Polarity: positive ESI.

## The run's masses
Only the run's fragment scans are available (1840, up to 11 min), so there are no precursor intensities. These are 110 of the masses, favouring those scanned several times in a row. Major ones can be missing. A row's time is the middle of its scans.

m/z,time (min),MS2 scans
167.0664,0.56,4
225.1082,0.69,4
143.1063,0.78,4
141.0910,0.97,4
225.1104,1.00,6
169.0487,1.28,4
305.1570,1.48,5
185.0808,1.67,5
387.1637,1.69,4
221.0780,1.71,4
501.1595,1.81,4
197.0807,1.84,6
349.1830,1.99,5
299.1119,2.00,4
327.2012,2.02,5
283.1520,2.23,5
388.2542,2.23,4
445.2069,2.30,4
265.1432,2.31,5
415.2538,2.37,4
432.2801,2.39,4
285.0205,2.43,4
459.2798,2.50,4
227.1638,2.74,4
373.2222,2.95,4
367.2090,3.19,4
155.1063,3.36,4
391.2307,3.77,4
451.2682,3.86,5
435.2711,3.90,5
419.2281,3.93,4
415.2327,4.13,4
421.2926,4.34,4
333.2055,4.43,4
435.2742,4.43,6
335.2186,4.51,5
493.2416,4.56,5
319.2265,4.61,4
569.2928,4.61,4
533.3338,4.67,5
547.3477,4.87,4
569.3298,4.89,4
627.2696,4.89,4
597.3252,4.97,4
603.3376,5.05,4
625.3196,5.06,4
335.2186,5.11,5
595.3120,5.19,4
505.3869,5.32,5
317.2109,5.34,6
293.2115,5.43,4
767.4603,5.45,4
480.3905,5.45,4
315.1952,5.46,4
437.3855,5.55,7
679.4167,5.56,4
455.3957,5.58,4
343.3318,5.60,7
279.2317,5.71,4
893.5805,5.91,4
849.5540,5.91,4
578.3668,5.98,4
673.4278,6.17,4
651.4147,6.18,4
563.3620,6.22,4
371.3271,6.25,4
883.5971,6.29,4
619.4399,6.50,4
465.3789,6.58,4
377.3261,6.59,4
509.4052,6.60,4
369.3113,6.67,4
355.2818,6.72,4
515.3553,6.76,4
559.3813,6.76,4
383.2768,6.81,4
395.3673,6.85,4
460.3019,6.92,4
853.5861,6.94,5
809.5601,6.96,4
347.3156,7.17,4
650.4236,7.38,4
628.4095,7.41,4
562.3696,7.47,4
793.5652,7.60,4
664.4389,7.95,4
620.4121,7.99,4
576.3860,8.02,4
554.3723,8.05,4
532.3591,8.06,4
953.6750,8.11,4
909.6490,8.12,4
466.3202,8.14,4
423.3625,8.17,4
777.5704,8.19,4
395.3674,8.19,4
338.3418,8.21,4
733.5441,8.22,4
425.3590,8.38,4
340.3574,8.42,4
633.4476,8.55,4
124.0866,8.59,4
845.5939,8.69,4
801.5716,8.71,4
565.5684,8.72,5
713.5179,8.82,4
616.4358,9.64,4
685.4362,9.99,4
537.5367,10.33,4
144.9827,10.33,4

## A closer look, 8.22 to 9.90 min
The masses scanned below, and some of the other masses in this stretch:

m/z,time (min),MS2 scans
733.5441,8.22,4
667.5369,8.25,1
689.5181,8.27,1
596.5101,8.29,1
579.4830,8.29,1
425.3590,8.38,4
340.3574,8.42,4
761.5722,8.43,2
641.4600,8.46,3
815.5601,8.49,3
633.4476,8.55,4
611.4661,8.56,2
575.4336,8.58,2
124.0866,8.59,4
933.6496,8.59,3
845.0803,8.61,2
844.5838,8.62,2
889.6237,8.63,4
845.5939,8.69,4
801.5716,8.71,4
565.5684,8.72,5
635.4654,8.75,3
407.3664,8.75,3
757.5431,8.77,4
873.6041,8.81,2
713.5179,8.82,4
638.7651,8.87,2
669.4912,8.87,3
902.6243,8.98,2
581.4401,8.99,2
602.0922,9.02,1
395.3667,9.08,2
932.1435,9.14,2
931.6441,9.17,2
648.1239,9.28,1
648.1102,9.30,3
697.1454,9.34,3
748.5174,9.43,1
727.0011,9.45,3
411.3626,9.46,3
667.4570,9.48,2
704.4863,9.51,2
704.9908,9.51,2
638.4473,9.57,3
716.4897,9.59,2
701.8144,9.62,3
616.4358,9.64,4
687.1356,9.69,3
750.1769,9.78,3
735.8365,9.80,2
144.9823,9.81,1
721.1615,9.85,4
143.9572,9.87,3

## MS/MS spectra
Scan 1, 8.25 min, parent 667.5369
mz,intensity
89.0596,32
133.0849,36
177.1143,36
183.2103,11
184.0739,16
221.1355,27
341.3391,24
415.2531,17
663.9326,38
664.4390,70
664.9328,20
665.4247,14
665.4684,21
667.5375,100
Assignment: Ion formula C36H75O10+; adduct and structure open. This scan alone may not settle the call.

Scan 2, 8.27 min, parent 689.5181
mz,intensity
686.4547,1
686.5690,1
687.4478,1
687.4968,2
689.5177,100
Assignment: Best ion formula, uncertain: C36H74NaO10+. Another ion of the same compound would help confirm this.

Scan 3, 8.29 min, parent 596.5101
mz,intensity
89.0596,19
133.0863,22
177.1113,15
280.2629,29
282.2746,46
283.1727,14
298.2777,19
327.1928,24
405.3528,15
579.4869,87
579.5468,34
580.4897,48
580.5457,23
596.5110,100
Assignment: Best ion formula, uncertain: C32H70NO8+.

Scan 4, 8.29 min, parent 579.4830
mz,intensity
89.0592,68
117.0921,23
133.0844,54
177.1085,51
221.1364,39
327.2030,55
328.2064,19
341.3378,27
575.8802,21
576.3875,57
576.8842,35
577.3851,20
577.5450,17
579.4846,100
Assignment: Best ion formula, uncertain: C32H67O8+. This scan alone may not settle the call.

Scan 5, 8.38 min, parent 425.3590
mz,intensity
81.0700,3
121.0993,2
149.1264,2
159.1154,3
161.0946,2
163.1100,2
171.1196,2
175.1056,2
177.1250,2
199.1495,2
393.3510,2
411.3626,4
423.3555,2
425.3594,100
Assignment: Best ion formula, uncertain: C24H50NaO4+. Another ion of the same compound would help confirm this.

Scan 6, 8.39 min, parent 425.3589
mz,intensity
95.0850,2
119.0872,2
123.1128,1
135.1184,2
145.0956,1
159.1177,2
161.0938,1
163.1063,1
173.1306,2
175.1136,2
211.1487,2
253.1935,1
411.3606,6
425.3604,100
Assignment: Best ion formula, uncertain: C24H50NaO4+. Another ion of the same compound would help confirm this.

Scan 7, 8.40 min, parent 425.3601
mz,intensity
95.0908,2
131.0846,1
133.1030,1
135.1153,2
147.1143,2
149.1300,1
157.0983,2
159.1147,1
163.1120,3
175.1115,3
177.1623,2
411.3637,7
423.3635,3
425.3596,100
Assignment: Ion formula C24H50NaO4+; adduct and structure open. Another ion of the same compound would help confirm this.

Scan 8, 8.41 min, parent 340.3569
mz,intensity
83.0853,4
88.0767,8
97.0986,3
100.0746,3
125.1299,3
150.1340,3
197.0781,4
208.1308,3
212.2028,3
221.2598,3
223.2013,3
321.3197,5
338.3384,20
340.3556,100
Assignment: Ion formula C22H46NO+; adduct and structure open. This scan alone may not settle the call.

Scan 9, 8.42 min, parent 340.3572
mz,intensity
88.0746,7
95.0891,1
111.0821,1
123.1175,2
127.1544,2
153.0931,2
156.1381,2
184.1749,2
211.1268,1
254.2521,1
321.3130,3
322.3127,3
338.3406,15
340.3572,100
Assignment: Best ion formula, uncertain: C22H46NO+.

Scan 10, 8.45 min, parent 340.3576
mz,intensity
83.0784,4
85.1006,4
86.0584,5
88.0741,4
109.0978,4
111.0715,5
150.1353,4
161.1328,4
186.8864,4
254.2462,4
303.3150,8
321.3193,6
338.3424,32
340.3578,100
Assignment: Best ion formula, uncertain: C22H46NO+.

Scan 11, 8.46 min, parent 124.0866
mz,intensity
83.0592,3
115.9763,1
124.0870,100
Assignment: Ion formula C6H10N3+; adduct and structure open. This scan alone may not settle the call. Estimated probability 0.97.
Fragment ions:
  83.0592 = C4H7N2+ loss of C2H3N
  124.0870 = precursor

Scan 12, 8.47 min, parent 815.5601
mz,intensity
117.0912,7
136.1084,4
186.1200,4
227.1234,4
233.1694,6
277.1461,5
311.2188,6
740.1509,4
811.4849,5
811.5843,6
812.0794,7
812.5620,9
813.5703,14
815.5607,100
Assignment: Best ion formula, uncertain: C42H82NNaO10P+. The selected precursor is its M+1 isotope peak.

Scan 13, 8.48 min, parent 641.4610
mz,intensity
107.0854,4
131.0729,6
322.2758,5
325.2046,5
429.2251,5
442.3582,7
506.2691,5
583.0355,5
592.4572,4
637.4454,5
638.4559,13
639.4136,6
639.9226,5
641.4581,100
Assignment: Low-mass fragments fit 107.0854 C8H11+.

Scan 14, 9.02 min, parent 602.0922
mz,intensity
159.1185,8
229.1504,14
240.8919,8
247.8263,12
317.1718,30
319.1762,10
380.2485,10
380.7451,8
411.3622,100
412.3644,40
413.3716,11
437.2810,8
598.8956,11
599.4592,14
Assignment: Not annotated.

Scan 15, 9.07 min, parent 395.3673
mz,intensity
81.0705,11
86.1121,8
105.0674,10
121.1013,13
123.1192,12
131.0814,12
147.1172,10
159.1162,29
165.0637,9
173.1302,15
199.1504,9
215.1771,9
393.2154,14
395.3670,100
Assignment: Best ion formula, uncertain: C29H47+.

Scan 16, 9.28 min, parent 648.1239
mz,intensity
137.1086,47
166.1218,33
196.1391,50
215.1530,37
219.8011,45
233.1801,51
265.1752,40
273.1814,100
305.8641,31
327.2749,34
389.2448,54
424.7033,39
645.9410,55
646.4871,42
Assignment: Best ion formula, uncertain: C27H28NaO17+. The selected precursor is its M+1 isotope peak.

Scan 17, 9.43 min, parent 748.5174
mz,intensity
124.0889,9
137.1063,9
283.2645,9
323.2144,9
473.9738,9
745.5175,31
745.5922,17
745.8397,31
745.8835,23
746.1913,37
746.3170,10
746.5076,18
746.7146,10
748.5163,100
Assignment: Low-mass fragments fit 137.1063 C8H13N2+.

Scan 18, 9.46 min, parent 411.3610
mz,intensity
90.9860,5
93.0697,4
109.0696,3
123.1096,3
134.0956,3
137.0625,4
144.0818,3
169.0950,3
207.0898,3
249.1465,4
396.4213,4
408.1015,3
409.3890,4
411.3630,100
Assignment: Best ion formula, uncertain: C29H47O+. This scan alone may not settle the call.

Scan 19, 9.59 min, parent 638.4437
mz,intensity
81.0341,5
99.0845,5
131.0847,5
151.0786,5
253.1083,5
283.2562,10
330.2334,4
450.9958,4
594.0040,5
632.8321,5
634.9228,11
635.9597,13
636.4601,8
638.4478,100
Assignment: Low-mass fragments fit 131.0847 C10H11+, 81.0341 C5H5O+.

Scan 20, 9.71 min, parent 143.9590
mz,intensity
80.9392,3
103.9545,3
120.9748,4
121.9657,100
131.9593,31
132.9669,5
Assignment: Reads as inorganic or metal-containing ion. Estimated probability 0.80.

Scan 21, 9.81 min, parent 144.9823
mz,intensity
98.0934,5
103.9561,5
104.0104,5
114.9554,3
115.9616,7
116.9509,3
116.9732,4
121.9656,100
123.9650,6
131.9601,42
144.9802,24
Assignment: Reads as inorganic or metal-containing ion. Estimated probability 0.80.

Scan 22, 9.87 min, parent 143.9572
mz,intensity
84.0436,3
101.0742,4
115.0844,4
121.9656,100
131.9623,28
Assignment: Reads as inorganic or metal-containing ion. Estimated probability 0.80.

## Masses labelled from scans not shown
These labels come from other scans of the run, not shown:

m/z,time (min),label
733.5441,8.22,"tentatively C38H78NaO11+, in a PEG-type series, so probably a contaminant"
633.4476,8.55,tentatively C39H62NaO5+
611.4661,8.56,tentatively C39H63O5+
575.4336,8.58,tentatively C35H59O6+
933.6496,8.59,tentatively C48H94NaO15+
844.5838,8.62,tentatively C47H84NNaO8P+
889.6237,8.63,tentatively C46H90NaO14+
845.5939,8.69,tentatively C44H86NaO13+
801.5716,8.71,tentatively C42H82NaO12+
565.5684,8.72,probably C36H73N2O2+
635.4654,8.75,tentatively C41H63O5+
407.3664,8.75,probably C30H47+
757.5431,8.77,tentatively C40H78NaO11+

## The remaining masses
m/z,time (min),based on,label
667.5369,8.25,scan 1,probably C36H75O10+
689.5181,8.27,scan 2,"tentatively C36H74NaO10+, in a PEG-type series, so probably a contaminant"
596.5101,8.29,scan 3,tentatively C32H70NO8+
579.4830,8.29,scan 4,tentatively C32H67O8+
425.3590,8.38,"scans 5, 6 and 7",tentatively C24H50NaO4+
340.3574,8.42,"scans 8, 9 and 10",probably C22H46NO+
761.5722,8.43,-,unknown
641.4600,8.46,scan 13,unknown
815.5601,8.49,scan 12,perhaps an isotope peak of C42H82NNaO10P+
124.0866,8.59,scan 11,probably C6H10N3+
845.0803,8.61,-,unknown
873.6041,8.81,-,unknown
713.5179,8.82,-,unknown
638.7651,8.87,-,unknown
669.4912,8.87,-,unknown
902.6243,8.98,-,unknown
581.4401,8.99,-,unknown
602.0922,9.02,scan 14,unknown
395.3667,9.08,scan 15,tentatively C29H47+
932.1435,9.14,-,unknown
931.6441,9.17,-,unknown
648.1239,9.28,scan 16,perhaps an isotope peak of C27H28NaO17+
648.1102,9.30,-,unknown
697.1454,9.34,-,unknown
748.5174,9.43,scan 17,unknown
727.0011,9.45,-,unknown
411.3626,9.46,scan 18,tentatively C29H47O+
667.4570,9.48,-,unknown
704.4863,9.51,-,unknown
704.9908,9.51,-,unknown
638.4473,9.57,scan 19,unknown
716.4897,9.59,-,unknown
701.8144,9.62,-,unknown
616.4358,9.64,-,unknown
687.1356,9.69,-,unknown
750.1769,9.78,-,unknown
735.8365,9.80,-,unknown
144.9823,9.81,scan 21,probably an inorganic or metal-containing ion
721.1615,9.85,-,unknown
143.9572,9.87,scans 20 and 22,probably an inorganic or metal-containing ion